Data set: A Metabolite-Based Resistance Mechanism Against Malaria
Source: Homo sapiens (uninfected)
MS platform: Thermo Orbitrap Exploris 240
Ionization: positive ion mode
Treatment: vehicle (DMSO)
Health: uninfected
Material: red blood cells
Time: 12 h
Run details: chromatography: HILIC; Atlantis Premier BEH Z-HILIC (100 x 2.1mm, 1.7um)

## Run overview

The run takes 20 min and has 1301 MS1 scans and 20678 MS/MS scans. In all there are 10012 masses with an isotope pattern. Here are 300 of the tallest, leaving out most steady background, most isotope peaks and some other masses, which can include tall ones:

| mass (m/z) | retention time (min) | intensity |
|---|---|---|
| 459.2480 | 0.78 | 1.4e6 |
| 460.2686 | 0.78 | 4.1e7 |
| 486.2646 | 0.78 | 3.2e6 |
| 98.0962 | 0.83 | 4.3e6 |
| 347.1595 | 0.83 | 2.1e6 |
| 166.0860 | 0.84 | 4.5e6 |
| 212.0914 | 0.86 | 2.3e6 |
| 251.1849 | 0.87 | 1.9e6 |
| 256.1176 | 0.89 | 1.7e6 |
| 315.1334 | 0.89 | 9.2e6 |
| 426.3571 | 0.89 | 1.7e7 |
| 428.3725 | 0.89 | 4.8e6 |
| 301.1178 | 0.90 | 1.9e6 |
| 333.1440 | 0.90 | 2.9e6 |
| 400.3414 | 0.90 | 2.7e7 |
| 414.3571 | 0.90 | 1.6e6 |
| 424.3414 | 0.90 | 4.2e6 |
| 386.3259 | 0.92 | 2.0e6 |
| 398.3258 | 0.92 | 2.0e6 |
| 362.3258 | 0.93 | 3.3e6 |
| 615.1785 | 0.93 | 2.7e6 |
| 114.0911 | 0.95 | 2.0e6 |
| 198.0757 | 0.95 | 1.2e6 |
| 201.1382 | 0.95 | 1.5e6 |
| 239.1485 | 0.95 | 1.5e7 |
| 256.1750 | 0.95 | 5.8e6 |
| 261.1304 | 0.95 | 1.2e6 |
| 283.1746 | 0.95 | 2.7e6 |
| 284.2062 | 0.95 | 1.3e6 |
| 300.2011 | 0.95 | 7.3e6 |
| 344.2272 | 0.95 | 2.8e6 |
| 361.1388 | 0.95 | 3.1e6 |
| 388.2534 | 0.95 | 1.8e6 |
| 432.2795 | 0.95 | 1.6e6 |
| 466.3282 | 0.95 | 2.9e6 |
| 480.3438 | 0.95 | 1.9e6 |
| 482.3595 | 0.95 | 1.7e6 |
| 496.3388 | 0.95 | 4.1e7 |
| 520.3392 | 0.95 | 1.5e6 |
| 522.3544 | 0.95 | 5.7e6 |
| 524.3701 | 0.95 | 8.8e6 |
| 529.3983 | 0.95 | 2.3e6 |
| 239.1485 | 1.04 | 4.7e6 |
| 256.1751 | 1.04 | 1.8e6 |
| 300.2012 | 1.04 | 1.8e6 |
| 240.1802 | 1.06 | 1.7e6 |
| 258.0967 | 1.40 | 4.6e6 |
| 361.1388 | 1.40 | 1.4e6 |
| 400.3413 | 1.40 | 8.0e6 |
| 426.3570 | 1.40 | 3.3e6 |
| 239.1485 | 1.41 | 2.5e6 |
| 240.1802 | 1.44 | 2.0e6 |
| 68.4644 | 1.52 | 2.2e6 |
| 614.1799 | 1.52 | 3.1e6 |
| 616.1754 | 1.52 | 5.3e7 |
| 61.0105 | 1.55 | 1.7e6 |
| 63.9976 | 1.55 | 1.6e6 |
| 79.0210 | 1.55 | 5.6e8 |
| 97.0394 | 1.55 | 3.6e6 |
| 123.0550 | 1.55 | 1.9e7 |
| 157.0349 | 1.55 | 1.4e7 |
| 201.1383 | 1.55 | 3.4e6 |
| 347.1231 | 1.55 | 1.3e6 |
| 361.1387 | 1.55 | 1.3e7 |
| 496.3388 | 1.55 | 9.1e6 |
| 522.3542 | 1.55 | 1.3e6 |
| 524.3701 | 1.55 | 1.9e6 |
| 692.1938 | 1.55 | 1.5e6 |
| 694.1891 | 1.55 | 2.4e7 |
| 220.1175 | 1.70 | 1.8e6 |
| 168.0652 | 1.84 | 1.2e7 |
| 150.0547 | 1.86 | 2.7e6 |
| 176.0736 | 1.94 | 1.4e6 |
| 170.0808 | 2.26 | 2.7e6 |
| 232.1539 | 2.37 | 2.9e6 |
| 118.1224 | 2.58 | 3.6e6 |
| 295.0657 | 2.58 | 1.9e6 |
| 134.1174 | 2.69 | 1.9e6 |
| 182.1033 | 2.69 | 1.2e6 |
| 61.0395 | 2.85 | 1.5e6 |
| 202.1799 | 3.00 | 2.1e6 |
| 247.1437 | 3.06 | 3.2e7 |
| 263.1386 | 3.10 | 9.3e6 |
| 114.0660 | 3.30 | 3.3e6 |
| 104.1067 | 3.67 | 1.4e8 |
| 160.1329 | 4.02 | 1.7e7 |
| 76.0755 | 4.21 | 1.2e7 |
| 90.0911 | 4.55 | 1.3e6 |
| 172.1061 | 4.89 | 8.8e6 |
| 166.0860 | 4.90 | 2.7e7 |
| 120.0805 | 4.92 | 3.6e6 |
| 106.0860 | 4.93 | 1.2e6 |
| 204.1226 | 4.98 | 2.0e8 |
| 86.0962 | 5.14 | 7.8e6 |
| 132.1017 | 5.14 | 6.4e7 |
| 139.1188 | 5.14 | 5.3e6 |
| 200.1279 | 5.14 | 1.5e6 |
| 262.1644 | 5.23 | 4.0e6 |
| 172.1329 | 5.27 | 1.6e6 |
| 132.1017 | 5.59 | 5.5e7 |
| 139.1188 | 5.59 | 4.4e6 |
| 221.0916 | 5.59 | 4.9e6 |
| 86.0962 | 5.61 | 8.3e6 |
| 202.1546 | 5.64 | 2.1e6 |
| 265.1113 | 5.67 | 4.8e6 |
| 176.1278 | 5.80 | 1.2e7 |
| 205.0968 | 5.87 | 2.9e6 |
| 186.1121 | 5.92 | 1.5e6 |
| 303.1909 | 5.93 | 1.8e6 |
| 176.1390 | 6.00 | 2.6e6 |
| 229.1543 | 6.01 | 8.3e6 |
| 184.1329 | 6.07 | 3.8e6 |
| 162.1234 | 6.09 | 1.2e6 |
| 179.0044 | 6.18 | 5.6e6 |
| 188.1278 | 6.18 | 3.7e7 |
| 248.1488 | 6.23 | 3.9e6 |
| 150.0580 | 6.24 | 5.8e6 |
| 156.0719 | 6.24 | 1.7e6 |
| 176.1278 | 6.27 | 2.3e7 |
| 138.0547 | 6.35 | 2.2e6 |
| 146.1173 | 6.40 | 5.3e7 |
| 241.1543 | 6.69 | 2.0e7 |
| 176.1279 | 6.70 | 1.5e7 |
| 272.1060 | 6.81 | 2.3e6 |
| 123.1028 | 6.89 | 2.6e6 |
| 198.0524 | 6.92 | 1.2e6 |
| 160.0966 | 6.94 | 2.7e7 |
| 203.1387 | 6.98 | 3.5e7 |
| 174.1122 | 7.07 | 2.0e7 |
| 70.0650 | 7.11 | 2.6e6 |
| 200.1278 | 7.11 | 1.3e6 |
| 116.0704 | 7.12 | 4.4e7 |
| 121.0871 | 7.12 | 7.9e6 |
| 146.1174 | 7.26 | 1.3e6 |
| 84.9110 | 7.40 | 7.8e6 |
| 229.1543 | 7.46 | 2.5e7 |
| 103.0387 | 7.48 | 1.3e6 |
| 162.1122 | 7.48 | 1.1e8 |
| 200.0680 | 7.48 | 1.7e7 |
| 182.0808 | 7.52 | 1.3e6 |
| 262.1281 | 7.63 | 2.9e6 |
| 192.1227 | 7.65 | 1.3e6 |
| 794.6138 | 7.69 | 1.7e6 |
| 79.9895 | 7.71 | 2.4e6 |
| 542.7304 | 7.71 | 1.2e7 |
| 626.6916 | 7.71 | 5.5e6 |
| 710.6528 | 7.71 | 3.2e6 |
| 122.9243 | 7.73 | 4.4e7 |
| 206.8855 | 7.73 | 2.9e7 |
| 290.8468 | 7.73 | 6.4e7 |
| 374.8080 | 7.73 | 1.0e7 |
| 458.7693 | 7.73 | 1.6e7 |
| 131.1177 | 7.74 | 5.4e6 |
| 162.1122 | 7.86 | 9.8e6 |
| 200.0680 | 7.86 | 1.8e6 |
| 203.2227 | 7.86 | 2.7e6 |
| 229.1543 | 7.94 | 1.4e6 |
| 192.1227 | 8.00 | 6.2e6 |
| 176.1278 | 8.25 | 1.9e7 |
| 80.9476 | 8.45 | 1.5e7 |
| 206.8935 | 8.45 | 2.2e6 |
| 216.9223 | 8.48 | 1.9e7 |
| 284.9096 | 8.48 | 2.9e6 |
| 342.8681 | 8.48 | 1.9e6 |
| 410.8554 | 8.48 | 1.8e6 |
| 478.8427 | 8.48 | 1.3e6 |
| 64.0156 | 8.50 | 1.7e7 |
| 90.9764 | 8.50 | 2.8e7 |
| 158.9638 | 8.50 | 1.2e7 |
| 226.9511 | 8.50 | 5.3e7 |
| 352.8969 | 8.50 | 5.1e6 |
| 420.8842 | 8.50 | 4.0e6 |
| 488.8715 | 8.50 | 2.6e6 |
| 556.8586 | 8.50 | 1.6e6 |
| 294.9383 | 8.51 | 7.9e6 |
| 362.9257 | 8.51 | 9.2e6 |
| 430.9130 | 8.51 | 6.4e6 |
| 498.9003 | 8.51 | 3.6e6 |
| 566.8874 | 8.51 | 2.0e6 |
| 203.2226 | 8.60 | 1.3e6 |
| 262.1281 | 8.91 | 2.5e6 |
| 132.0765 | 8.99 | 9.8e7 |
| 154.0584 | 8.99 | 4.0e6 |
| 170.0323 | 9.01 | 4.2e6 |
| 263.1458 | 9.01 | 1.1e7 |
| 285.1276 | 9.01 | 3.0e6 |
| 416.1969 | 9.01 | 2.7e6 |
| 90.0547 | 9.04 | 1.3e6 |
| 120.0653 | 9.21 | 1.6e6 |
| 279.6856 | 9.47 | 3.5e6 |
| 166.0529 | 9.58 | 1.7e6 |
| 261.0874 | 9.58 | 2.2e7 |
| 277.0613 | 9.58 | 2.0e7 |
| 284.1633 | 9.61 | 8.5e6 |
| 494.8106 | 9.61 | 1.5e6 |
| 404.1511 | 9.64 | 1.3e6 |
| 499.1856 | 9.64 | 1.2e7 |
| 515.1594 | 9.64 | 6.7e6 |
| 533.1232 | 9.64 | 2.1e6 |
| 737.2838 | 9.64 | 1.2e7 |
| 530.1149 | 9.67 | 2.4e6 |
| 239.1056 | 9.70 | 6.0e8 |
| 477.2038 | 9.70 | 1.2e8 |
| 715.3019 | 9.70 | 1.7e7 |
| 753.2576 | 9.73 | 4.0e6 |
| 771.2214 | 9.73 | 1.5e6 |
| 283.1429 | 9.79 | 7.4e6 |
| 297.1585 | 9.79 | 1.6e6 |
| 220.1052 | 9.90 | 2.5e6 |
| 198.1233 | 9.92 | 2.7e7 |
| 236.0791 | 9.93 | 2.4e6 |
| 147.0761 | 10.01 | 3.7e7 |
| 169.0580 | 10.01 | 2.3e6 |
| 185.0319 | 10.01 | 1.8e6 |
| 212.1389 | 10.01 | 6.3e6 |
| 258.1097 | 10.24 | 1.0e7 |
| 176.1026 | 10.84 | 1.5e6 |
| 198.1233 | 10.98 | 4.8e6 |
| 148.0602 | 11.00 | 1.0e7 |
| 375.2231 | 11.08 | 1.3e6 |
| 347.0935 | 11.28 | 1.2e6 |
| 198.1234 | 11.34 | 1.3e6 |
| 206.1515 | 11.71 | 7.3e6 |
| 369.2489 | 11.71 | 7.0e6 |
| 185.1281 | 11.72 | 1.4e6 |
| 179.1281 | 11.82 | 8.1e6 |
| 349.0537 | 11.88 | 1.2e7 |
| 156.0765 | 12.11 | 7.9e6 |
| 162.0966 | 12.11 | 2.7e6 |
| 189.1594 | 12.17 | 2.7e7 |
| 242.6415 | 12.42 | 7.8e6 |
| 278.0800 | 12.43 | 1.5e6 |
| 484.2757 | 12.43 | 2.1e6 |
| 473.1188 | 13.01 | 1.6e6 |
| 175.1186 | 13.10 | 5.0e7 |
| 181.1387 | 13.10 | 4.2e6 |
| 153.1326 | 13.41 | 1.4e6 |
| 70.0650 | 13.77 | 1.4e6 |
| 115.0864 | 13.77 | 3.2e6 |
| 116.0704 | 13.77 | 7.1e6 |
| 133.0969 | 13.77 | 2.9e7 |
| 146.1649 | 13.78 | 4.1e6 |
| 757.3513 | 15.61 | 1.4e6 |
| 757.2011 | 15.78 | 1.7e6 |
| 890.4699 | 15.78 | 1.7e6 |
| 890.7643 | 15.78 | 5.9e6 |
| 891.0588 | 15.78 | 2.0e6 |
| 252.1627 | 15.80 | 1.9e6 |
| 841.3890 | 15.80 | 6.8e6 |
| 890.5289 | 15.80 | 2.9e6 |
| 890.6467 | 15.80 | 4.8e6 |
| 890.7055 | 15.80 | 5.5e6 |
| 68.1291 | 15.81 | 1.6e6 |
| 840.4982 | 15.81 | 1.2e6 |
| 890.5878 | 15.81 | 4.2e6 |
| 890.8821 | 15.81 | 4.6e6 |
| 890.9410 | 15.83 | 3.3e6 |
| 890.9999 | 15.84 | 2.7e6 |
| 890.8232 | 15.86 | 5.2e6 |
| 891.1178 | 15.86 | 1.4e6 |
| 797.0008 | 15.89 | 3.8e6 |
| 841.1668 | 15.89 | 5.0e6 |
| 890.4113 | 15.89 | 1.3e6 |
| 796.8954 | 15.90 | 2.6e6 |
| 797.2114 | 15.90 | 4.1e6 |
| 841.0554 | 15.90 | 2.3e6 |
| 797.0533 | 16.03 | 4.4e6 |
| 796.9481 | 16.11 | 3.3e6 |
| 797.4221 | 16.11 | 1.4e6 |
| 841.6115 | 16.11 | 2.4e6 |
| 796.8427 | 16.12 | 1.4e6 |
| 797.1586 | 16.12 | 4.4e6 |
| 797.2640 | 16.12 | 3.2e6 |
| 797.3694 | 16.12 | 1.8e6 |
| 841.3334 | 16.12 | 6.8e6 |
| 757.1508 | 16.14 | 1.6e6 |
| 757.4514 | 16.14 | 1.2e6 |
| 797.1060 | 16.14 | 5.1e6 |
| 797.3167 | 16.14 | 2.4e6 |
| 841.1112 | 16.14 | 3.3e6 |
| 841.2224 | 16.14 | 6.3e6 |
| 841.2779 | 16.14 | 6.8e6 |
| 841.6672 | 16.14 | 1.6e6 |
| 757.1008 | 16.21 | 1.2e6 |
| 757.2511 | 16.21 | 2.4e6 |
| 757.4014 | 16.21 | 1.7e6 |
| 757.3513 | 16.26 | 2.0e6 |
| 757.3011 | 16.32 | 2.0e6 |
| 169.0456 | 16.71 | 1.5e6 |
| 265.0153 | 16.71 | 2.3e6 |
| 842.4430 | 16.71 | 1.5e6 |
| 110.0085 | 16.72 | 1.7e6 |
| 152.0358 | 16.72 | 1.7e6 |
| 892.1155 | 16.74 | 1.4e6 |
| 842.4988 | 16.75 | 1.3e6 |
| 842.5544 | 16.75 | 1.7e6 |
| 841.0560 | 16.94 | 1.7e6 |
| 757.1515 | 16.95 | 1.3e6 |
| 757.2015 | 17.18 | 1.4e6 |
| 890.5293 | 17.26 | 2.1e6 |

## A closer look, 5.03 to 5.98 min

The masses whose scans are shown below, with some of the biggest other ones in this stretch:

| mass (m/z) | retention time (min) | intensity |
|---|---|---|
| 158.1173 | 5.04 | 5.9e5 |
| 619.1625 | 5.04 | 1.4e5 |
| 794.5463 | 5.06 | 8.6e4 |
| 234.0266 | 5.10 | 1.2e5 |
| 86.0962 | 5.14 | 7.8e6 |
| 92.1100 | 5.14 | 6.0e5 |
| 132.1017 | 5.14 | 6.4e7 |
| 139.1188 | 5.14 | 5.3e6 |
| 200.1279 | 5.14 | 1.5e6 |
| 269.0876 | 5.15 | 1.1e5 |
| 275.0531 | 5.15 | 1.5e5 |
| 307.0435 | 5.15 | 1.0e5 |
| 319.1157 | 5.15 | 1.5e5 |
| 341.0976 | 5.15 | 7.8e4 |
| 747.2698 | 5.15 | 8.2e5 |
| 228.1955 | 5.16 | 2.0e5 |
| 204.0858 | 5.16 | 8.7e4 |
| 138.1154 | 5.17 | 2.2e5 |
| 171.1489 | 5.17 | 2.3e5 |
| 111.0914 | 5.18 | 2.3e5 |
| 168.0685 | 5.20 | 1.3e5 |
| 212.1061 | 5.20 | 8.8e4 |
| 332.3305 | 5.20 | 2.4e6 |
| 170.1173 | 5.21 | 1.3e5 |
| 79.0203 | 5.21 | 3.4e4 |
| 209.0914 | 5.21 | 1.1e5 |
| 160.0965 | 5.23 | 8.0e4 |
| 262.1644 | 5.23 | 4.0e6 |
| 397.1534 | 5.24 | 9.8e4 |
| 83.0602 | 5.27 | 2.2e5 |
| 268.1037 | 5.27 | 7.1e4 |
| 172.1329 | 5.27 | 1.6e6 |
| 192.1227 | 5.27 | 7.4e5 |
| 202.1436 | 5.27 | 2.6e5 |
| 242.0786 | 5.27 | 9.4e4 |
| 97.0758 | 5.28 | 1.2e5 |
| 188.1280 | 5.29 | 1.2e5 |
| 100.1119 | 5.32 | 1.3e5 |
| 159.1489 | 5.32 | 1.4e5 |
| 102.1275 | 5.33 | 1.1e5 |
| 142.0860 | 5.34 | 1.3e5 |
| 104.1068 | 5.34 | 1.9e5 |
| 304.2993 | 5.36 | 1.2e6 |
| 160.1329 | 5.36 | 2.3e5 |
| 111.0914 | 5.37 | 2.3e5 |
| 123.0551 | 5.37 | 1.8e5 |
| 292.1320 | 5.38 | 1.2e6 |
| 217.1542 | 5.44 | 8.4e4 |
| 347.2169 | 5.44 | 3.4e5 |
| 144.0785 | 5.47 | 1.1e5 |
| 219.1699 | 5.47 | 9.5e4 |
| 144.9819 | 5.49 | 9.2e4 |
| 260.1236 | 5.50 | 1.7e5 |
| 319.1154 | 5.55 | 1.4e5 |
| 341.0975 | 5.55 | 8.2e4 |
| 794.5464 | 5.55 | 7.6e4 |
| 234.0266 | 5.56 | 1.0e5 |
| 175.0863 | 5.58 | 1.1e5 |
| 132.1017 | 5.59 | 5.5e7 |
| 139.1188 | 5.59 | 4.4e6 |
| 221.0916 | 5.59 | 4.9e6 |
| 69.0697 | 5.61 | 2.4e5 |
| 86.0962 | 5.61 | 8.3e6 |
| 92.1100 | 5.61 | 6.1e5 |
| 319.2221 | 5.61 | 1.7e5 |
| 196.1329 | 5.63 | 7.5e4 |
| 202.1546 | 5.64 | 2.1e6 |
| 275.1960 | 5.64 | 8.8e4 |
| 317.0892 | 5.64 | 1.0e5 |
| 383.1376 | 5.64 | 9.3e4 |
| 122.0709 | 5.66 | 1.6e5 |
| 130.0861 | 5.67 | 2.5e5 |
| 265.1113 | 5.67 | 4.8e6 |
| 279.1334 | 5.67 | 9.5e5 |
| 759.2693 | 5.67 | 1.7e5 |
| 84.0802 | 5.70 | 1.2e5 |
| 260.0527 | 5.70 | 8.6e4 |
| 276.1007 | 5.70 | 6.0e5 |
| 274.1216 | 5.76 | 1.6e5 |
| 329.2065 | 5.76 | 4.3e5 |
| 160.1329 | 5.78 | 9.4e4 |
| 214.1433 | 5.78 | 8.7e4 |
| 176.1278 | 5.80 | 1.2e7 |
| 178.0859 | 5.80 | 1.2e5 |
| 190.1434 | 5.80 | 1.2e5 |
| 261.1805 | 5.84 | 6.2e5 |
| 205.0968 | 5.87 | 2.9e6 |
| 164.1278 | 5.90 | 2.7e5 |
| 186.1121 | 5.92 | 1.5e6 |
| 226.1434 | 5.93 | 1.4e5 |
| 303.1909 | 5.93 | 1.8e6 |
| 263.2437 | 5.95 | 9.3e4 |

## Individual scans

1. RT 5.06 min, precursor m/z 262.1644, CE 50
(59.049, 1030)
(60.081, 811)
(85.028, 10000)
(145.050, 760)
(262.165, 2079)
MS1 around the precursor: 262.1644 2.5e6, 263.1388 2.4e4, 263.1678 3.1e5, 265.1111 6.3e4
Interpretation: acylcarnitine; CAR 5:0;O; C12H23NO5; [M+H]+. Only the carbons, unsaturation and extra oxygens of the chain are known.
Peak assignments: m/z 59.049 C3H7O+; m/z 60.081 C3H10N+; m/z 85.028 C4H5O2+ (C8H19NO3 lost); m/z 145.050 C6H9O4+ (C6H15NO lost); m/z 262.165 C12H24NO5+ (precursor)

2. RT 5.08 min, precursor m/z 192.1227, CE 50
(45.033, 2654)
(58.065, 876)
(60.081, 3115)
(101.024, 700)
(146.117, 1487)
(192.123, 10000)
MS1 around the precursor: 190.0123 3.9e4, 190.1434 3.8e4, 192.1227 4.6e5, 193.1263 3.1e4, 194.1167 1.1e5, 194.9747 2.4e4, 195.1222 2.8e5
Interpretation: Ion formula C8H18NO4+; adduct and structure open.
Peak assignments: m/z 45.033 C2H5O+ (C6H13NO3 lost); m/z 58.065 C3H8N+ (C5H10O4 lost); m/z 60.081 C3H10N+ (C5H8O4 lost); m/z 101.024 C4H5O3+; m/z 146.117 C7H16NO2+ (CH2O2 lost); m/z 192.123 C8H18NO4+ (precursor)

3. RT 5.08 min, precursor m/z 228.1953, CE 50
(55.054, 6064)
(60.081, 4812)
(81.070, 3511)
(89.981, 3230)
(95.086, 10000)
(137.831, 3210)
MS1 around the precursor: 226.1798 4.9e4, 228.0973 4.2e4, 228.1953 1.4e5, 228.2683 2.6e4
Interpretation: Ion formula C13H26NO2+; adduct and structure open.
Peak assignments: m/z 55.054 C4H7+ (C9H19NO2 lost); m/z 81.070 C6H9+ (C7H17NO2 lost); m/z 95.086 C7H11+ (C6H15NO2 lost)

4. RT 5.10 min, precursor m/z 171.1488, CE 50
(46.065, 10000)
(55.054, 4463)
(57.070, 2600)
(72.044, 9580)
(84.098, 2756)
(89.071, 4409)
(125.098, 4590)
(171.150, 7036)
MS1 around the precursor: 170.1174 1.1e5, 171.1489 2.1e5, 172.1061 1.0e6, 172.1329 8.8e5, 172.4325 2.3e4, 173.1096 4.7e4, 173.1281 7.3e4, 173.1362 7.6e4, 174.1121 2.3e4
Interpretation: Likely formula C9H18N2O ([M+H]+, ion C9H19N2O+). Likely class: Organic carbonic acids and derivatives.
Peak assignments: m/z 46.065 C2H8N+ (C7H11NO lost); m/z 55.054 C4H7+ (C5H12N2O lost); m/z 57.070 C4H9+ (C5H10N2O lost); m/z 72.044 C3H6NO+ (C6H13N lost); m/z 89.071 C3H9N2O+ (C6H10 lost); m/z 171.150 C9H19N2O+ (precursor)
Ranked candidates for C9H18N2O [M+H]+: 3-Cyclohexyl-1,1-dimethylurea, CN(C)C(=O)NC1CCCCC1 0.34; something else 0.66

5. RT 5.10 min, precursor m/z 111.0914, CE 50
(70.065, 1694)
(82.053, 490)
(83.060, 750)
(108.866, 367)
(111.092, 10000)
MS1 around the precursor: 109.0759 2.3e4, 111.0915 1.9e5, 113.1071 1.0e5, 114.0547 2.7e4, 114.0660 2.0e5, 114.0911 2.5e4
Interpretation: Ion formula C6H11N2+; adduct and structure open.
Peak assignments: m/z 70.065 C4H8N+ (C2H3N lost); m/z 83.060 C4H7N2+ (C2H4 lost); m/z 111.092 C6H11N2+ (precursor)

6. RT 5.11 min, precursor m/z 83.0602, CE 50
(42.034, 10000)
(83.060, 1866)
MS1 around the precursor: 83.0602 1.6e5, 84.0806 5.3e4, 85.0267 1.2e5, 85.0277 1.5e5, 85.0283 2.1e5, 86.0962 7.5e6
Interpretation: Ion formula C4H7N2+; adduct and structure open.
Peak assignments: m/z 42.034 C2H4N+ (C2H3N lost); m/z 83.060 C4H7N2+ (precursor)

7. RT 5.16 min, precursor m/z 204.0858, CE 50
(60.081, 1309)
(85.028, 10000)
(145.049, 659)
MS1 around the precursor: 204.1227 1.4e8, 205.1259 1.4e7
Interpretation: Ion formula C8H14NO5+; adduct and structure open.
Peak assignments: m/z 60.081 C3H10N+ (C5H4O5 lost); m/z 85.028 C4H5O2+ (C4H9NO3 lost); m/z 145.049 C6H9O4+ (C2H5NO lost)

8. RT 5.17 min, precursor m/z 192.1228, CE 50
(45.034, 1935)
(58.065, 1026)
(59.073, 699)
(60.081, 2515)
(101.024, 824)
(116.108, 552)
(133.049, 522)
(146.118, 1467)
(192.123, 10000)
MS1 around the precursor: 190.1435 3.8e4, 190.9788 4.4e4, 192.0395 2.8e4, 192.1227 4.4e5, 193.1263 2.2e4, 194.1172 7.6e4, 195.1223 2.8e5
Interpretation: Ion formula C8H18NO4+; adduct and structure open.
Peak assignments: m/z 45.034 C2H5O+ (C6H13NO3 lost); m/z 58.065 C3H8N+ (C5H10O4 lost); m/z 60.081 C3H10N+ (C5H8O4 lost); m/z 101.024 C4H5O3+; m/z 116.108 C6H14NO+ (C2H4O3 lost); m/z 133.049 C5H9O4+ (C3H9N lost); m/z 146.118 C7H16NO2+ (CH2O2 lost); m/z 192.123 C8H18NO4+ (precursor)

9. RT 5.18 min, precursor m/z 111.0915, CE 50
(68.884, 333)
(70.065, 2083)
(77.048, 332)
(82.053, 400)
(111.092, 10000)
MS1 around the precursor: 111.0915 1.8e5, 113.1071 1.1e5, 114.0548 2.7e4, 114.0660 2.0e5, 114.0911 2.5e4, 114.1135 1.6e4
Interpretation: Ion formula C6H11N2+; adduct and structure open.
Peak assignments: m/z 70.065 C4H8N+ (C2H3N lost); m/z 111.092 C6H11N2+ (precursor)

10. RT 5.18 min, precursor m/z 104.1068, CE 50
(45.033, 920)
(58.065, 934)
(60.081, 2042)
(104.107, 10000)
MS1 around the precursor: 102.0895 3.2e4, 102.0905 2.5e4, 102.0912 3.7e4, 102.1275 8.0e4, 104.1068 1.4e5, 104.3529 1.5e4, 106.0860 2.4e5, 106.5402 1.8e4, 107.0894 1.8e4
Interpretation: Choline, C[N+](C)(C)CCO; C5H14NO, [M]+. No standard was run. Likely class: Organonitrogen compounds.
Peak assignments: m/z 45.033 C2H5O+ (C3H9N lost); m/z 58.065 C3H8N+ dimethyliminium; m/z 60.081 C3H10N+ protonated trimethylamine; m/z 104.107 C5H14NO+ (precursor)
Ranked candidates for C5H14NO [M]+: Choline, C[N+](C)(C)CCO 0.95; something else 0.05

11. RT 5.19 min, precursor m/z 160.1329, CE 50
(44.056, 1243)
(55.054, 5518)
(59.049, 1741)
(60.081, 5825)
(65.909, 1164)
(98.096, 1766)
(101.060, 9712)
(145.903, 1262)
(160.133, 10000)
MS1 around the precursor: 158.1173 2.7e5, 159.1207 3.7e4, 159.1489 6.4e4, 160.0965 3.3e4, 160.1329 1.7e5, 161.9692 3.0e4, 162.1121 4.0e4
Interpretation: Ion formula C8H18NO2+; adduct and structure open.
Peak assignments: m/z 55.054 C4H7+ (C4H11NO2 lost); m/z 59.049 C3H7O+ (C5H11NO lost); m/z 60.081 C3H10N+ (C5H8O2 lost); m/z 98.096 C6H12N+ (C2H6O2 lost); m/z 101.060 C5H9O2+ (C3H9N lost); m/z 160.133 C8H18NO2+ (precursor)

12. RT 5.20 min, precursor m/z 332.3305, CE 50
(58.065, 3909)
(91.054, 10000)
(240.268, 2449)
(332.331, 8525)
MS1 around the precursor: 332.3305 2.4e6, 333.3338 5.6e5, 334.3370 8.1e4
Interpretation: [M]+ of C23H42N: Benzyl-dimethyl-tetradecylammonium, CCCCCCCCCCCCCC[N+](C)(C)Cc1ccccc1, or an isomer much like it. Likely class: Benzene and substituted derivatives.
Peak assignments: m/z 58.065 C3H8N+; m/z 91.054 C7H7+; m/z 240.268 C16H34N+ (C7H8 lost); m/z 332.331 C23H42N+ (precursor)

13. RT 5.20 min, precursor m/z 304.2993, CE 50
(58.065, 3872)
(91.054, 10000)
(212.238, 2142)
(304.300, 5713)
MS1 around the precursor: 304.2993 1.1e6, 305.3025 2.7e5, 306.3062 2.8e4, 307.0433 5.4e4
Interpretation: [M]+ of C21H38N: Benzododecinium, CCCCCCCCCCCC[N+](C)(C)Cc1ccccc1, or an isomer much like it. Likely class: Benzene and substituted derivatives.
Peak assignments: m/z 58.065 C3H8N+; m/z 91.054 C7H7+; m/z 212.238 C14H30N+ (C7H8 lost); m/z 304.300 C21H38N+ (precursor)

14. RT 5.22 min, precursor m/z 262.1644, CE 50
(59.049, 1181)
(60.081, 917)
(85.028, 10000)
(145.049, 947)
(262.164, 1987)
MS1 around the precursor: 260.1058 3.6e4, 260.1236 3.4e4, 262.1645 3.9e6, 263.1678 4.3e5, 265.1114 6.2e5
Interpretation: Lipid: CAR 5:0;O (C12H23NO5, [M+H]+). The places of the oxygens and of any double bond are not determined.
Peak assignments: m/z 59.049 C3H7O+; m/z 60.081 C3H10N+; m/z 85.028 C4H5O2+ (C8H19NO3 lost); m/z 145.049 C6H9O4+ (C6H15NO lost); m/z 262.164 C12H24NO5+ (precursor)

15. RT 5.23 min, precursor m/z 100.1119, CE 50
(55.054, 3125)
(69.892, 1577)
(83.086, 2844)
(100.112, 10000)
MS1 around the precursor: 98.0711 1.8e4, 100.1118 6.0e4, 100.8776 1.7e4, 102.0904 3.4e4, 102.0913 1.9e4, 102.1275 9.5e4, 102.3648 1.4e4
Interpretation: Ion formula C6H14N+; adduct and structure open.
Peak assignments: m/z 55.054 C4H7+ (C2H7N lost); m/z 83.086 C6H11+ (NH3 lost); m/z 100.112 C6H14N+ (precursor)

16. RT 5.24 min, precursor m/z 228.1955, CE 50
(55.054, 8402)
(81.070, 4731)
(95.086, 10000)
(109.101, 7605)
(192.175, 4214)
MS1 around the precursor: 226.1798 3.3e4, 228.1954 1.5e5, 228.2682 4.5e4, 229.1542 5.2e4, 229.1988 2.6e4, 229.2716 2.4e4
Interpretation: Ion formula C13H26NO2+; adduct and structure open.
Peak assignments: m/z 55.054 C4H7+ (C9H19NO2 lost); m/z 81.070 C6H9+ (C7H17NO2 lost); m/z 95.086 C7H11+ (C6H15NO2 lost); m/z 109.101 C8H13+ (C5H13NO2 lost); m/z 192.175 C13H22N+ (2 H2O lost)

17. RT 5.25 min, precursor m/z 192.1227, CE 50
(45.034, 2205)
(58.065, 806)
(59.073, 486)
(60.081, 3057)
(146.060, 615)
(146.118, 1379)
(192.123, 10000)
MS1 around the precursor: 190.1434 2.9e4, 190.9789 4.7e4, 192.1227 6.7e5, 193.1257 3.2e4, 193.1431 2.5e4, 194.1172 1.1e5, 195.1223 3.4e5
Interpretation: Ion formula C8H18NO4+; adduct and structure open.
Peak assignments: m/z 45.034 C2H5O+ (C6H13NO3 lost); m/z 58.065 C3H8N+ (C5H10O4 lost); m/z 60.081 C3H10N+ (C5H8O4 lost); m/z 146.118 C7H16NO2+ (CH2O2 lost); m/z 192.123 C8H18NO4+ (precursor)

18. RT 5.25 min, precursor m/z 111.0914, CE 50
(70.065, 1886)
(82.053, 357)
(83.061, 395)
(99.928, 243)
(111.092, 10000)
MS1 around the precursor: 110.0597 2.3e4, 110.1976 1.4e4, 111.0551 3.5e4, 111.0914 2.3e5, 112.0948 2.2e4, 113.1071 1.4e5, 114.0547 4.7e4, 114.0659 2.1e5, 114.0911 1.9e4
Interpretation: Ion formula C6H11N2+; adduct and structure open.
Peak assignments: m/z 70.065 C4H8N+ (C2H3N lost); m/z 83.061 C4H7N2+ (C2H4 lost); m/z 111.092 C6H11N2+ (precursor)

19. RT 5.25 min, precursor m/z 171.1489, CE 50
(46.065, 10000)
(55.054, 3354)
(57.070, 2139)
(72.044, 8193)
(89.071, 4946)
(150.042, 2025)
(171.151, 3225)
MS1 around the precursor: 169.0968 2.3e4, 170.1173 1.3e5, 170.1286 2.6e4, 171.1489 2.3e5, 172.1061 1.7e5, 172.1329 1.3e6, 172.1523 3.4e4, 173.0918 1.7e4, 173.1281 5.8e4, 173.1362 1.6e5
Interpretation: 3-Cyclohexyl-1,1-dimethylurea, CN(C)C(=O)NC1CCCCC1; C9H18N2O, [M+H]+. No standard was run. Likely class: Organic carbonic acids and derivatives.
Peak assignments: m/z 46.065 C2H8N+ (C7H11NO lost); m/z 55.054 C4H7+ (C5H12N2O lost); m/z 57.070 C4H9+ (C5H10N2O lost); m/z 72.044 C3H6NO+ (C6H13N lost); m/z 89.071 C3H9N2O+ (C6H10 lost); m/z 171.151 C9H19N2O+ (precursor)
Ranked candidates for C9H18N2O [M+H]+: 3-Cyclohexyl-1,1-dimethylurea, CN(C)C(=O)NC1CCCCC1 0.90; something else 0.10

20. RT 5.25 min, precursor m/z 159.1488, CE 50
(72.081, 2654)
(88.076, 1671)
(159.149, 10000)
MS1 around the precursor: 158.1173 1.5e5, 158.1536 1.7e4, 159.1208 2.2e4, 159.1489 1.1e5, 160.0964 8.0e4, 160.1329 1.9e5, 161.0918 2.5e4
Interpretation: Likely formula C8H18N2O ([M+H]+, ion C8H19N2O+).
Peak assignments: m/z 72.081 C4H10N+ (C4H9NO lost); m/z 88.076 C4H10NO+ (C4H9N lost); m/z 159.149 C8H19N2O+ (precursor)

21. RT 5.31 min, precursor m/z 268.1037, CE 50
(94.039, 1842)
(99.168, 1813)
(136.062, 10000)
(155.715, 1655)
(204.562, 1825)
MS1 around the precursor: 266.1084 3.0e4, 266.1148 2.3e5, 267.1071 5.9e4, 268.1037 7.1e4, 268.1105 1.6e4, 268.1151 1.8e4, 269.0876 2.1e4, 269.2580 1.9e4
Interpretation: Ion formula C10H14N5O4+; adduct and structure open. A better scan would help confirm this.
Peak assignments: m/z 136.062 C5H6N5+ (C5H8O4 lost)
Ranked candidates for C10H13N5O4 [M+H]+: 2-(hydroxymethyl)-5-(2-imino-1H-purin-9-yl)oxolane-3,4-diol, N=c1nc2c(c[nH]1)ncn2C1OC(CO)C(O)C1O 0.22; Adenosine, Nc1ncnc2c1ncn2C1OC(CO)C(O)C1O 0.05; 2-(6-aminopurin-9-yl)oxane-3,4,5-triol, Nc1ncnc2c1ncn2C1OCC(O)C(O)C1O 0.04; something else 0.69

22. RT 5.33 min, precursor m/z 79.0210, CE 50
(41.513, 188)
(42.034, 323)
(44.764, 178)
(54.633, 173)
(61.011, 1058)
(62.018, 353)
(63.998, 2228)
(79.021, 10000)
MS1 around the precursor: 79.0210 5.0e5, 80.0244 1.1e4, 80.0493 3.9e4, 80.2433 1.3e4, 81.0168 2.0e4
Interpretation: [M+H]+ of C2H6OS, probably Dimethyl sulfoxide, C[S+](C)[O-].
Peak assignments: m/z 61.011 C2H5S+ (H2O lost); m/z 79.021 C2H7OS+ (precursor)
Ranked candidates for C2H6OS [M+H]+: Dimethyl sulfoxide, C[S+](C)[O-] 0.90; something else 0.10

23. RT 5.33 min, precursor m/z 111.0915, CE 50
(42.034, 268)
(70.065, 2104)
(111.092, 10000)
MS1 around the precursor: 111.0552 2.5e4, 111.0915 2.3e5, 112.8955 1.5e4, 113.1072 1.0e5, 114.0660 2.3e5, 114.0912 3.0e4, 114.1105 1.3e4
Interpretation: Ion formula C6H11N2+; adduct and structure open. A better scan would help confirm this.
Peak assignments: m/z 42.034 C2H4N+ (C4H7N lost); m/z 70.065 C4H8N+ (C2H3N lost); m/z 111.092 C6H11N2+ (precursor)

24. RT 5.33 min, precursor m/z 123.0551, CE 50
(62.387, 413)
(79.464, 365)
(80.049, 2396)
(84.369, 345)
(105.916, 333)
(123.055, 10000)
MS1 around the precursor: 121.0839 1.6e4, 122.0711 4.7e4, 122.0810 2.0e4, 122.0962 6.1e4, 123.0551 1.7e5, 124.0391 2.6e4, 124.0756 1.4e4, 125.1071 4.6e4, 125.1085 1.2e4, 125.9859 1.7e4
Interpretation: Tentatively Nicotinamide, NC(=O)c1cccnc1 (C6H6N2O, [M+H]+). A better scan would help confirm this.
Peak assignments: m/z 80.049 C5H6N+ (HNCO lost); m/z 123.055 C6H7N2O+ (precursor)
Ranked candidates for C6H6N2O [M+H]+: Nicotinamide, NC(=O)c1cccnc1 0.56; Isonicotinamide, NC(=O)c1ccncc1 0.12; something else 0.32

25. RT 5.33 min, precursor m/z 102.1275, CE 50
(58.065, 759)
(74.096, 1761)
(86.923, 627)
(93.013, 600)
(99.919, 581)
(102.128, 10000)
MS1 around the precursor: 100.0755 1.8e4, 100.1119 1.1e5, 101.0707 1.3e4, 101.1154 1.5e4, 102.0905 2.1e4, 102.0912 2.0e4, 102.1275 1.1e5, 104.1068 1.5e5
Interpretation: Likely formula C6H15N ([M+H]+, ion C6H16N+). Likely class: Organonitrogen compounds.
Peak assignments: m/z 58.065 C3H8N+ (C3H8 lost); m/z 74.096 C4H12N+ (C2H4 lost); m/z 102.128 C6H16N+ (precursor)
Ranked candidates for C6H15N [M+H]+: Triethylamine, CCN(CC)CC 0.41; hexylamine, CCCCCCN 0.15; 1,3-Dimethylbutylamine, CC(C)CC(C)N 0.04; something else 0.40

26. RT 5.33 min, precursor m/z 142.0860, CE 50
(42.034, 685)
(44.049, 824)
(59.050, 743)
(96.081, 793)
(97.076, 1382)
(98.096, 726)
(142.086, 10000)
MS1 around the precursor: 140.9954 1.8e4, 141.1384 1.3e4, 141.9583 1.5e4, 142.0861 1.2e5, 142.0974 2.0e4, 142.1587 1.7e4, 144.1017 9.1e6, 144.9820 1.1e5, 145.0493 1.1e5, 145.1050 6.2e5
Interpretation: Likely formula C7H11NO2 ([M+H]+, ion C7H12NO2+).
Peak assignments: m/z 42.034 C2H4N+ (C5H8O2 lost); m/z 44.049 C2H6N+ (C5H6O2 lost); m/z 59.050 C3H7O+ (C4H5NO lost); m/z 96.081 C6H10N+ (CH2O2 lost); m/z 98.096 C6H12N+ (CO2 lost); m/z 142.086 C7H12NO2+ (precursor)

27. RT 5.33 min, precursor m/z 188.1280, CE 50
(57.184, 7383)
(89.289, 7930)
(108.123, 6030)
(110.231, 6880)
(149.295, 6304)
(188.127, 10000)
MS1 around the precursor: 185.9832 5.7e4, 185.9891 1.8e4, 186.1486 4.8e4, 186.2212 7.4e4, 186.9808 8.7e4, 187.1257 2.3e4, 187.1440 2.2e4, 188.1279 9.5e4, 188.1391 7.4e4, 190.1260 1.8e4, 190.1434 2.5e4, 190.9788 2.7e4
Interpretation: Ion formula C9H18NO3+; adduct and structure open. A better scan would help confirm this. Much of the strong signal is not assigned to this ion.

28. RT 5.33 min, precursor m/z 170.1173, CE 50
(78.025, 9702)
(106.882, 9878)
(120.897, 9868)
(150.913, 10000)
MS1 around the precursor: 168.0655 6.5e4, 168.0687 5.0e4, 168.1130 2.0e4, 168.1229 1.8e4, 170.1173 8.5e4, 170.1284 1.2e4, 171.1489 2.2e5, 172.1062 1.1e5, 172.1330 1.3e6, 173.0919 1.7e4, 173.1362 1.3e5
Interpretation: Ion formula probably C9H16NO2+. Much of the strong signal is not assigned to this ion.

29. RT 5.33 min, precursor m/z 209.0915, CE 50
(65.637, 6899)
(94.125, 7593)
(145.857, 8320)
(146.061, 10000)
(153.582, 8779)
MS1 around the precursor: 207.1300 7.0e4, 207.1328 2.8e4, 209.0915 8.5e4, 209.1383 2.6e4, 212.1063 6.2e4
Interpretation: Ion formula probably C10H13N2O3+. Much of the strong signal is not assigned to this ion.

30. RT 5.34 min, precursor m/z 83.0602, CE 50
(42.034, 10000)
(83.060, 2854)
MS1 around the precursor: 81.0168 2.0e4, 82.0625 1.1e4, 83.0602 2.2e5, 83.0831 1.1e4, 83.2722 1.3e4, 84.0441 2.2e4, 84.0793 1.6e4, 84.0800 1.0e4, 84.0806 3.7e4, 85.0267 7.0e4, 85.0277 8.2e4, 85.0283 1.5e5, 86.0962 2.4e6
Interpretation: Ion formula C4H7N2+; adduct and structure open. A better scan would help confirm this.
Peak assignments: m/z 42.034 C2H4N+ (C2H3N lost); m/z 83.060 C4H7N2+ (precursor)

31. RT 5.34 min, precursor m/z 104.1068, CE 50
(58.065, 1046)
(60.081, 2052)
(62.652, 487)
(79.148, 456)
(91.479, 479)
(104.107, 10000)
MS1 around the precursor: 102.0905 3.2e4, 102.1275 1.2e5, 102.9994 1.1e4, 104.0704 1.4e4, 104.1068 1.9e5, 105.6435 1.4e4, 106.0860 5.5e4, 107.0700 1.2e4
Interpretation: Choline, C[N+](C)(C)CCO; C5H14NO, [M]+. No standard was run.
Peak assignments: m/z 58.065 C3H8N+ dimethyliminium; m/z 60.081 C3H10N+ protonated trimethylamine; m/z 104.107 C5H14NO+ (precursor)
Ranked candidates for C5H14NO [M]+: Choline, C[N+](C)(C)CCO 0.93; something else 0.07

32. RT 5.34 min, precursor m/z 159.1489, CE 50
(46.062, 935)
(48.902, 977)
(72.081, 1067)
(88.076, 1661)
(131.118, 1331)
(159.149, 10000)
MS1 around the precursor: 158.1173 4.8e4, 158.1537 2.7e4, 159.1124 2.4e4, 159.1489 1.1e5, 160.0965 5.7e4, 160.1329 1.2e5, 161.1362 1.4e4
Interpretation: Likely formula C8H18N2O ([M+H]+, ion C8H19N2O+).
Peak assignments: m/z 72.081 C4H10N+ (C4H9NO lost); m/z 88.076 C4H10NO+ (C4H9N lost); m/z 131.118 C6H15N2O+ (C2H4 lost); m/z 159.149 C8H19N2O+ (precursor)
Ranked candidates for C8H18N2O [M+H]+: N-isobutyrylputrescine, CC(C)C(=O)NCCCCN 0.07; 2,5-diaminooctan-3-one, CCCC(N)CC(=O)C(C)N 0.03; something else 0.90

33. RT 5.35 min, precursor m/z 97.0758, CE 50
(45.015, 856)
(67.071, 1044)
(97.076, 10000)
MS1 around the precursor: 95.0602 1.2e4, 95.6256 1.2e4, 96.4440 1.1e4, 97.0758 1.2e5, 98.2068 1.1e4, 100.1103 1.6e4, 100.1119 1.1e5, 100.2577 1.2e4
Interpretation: Ion formula C5H9N2+; adduct and structure open. A better scan would help confirm this.

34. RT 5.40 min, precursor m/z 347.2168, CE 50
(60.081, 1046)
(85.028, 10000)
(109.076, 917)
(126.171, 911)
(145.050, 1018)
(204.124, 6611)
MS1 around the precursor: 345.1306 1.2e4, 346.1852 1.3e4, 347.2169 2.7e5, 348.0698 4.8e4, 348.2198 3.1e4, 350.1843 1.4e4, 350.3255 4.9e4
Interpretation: Ion formula C16H31N2O6+; adduct and structure open.
Peak assignments: m/z 60.081 C3H10N+; m/z 85.028 C4H5O2+; m/z 109.076 C6H9N2+; m/z 145.050 C6H9O4+; m/z 204.124 C9H18NO4+ (C7H13NO2 lost)

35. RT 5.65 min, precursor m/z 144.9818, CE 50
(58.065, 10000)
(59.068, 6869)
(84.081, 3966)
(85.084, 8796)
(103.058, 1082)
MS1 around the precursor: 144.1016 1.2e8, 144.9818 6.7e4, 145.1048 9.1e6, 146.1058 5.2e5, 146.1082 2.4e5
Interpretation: Reads as inorganic or metal-containing ion. A better scan would help confirm this. The spectrum may be mixed.

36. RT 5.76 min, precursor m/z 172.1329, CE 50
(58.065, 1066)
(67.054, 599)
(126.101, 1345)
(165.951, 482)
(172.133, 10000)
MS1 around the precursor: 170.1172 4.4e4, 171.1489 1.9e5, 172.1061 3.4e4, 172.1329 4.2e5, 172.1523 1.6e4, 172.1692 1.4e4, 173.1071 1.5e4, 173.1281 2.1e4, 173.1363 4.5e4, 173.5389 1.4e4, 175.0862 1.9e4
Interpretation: Likely formula C9H17NO2 ([M+H]+, ion C9H18NO2+).

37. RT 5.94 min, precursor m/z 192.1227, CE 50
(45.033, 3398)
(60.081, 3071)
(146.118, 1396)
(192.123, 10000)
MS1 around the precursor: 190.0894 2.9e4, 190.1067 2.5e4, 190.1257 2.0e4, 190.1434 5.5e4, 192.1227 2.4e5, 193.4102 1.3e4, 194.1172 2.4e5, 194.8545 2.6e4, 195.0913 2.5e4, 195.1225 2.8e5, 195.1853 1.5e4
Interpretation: Ion formula C8H18NO4+; adduct and structure open.
Peak assignments: m/z 45.033 C2H5O+ (C6H13NO3 lost); m/z 60.081 C3H10N+ (C5H8O4 lost); m/z 146.118 C7H16NO2+ (CH2O2 lost); m/z 192.123 C8H18NO4+ (precursor)

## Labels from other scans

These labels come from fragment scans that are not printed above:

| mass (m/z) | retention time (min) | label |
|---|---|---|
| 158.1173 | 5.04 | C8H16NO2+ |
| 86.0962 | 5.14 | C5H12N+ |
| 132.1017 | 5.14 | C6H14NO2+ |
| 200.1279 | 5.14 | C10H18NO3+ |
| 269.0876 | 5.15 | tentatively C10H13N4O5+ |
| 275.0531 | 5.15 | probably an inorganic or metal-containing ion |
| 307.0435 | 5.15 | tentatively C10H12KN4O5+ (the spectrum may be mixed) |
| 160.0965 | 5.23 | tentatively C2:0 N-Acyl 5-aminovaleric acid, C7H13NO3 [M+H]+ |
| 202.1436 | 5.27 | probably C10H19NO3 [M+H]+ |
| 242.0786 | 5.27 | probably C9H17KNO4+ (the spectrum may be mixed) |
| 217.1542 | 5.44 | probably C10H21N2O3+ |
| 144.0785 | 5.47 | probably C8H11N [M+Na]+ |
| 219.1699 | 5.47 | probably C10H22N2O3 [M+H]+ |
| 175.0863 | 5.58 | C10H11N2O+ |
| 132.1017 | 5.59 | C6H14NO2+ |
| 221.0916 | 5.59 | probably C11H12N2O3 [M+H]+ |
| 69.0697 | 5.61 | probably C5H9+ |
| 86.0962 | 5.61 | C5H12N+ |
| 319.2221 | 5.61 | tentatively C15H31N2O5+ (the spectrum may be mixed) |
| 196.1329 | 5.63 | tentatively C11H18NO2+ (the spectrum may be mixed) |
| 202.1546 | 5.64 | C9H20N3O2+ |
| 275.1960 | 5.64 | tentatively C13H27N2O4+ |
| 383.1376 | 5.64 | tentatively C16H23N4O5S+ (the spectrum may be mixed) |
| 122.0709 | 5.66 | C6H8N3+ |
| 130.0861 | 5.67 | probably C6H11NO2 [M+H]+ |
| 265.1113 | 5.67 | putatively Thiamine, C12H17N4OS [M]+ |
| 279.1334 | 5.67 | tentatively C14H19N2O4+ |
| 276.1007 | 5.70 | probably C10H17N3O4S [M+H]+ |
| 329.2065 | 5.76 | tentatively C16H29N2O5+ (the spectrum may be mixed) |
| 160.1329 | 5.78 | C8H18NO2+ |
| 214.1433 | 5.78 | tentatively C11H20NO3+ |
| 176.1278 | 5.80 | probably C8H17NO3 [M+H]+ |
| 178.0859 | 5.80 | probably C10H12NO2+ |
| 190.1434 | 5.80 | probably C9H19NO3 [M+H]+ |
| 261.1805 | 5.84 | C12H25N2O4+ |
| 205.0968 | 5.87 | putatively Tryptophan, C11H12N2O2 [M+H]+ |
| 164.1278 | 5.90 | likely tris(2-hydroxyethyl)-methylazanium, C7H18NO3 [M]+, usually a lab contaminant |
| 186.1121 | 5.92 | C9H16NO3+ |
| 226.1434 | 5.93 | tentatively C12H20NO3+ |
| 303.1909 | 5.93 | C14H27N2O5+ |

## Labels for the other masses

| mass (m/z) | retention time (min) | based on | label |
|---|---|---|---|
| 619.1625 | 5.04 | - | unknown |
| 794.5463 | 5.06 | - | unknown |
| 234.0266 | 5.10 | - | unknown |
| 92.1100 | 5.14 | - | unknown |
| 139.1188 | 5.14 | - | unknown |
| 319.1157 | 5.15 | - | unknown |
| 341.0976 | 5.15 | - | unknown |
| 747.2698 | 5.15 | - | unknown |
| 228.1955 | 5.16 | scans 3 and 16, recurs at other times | C13H26NO2+ (perhaps background, or a peak's tail) |
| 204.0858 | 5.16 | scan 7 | C8H14NO5+ |
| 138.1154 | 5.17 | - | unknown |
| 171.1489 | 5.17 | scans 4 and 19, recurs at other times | 3-Cyclohexyl-1,1-dimethylurea, C9H18N2O [M+H]+ (perhaps background, or a peak's tail) |
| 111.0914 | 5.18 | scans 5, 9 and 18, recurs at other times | C6H11N2+ (perhaps background, or a peak's tail) |
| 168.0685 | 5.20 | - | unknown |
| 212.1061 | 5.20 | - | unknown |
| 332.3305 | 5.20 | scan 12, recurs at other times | Benzyl-dimethyl-tetradecylammonium or an isomer, C23H42N [M]+, usually a lab contaminant (perhaps background, or a peak's tail) |
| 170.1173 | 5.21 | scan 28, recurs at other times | tentatively C9H16NO2+ (the spectrum may be mixed) (perhaps background, or a peak's tail) |
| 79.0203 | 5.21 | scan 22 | likely Dimethyl sulfoxide, C2H6OS [M+H]+, usually a lab contaminant |
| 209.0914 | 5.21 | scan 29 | tentatively C10H13N2O3+ (the spectrum may be mixed) |
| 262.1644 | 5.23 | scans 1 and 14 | CAR 5:0;O, C12H23NO5 [M+H]+ |
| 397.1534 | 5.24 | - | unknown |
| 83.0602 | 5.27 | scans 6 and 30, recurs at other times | C4H7N2+ (perhaps background, or a peak's tail) |
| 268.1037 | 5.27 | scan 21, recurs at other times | probably C10H14N5O4+ (perhaps background, or a peak's tail) |
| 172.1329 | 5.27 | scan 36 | probably C9H17NO2 [M+H]+ |
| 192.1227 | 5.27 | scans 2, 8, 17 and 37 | C8H18NO4+ |
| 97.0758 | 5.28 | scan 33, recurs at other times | probably C5H9N2+ (perhaps background, or a peak's tail) |
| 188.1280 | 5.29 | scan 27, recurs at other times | probably C9H18NO3+ (the spectrum may be mixed) (perhaps background, or a peak's tail) |
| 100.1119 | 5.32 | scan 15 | C6H14N+ |
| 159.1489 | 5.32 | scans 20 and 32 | probably C8H18N2O [M+H]+ |
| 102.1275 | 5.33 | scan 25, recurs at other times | probably C6H15N [M+H]+ (perhaps background, or a peak's tail) |
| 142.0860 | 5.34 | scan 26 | probably C7H11NO2 [M+H]+ |
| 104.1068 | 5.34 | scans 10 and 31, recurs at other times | Choline, C5H14NO [M]+ (perhaps background, or a peak's tail) |
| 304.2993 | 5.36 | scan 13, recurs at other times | Benzododecinium or an isomer, C21H38N [M]+, usually a lab contaminant (perhaps background, or a peak's tail) |
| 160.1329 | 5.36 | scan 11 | C8H18NO2+ |
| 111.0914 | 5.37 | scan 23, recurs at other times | probably C6H11N2+ (perhaps background, or a peak's tail) |
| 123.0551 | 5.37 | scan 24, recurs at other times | tentatively Nicotinamide, C6H6N2O [M+H]+ (perhaps background, or a peak's tail) |
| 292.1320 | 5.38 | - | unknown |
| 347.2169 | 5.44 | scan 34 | C16H31N2O6+ |
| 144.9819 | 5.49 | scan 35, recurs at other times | probably an inorganic or metal-containing ion (perhaps background, or a peak's tail) |
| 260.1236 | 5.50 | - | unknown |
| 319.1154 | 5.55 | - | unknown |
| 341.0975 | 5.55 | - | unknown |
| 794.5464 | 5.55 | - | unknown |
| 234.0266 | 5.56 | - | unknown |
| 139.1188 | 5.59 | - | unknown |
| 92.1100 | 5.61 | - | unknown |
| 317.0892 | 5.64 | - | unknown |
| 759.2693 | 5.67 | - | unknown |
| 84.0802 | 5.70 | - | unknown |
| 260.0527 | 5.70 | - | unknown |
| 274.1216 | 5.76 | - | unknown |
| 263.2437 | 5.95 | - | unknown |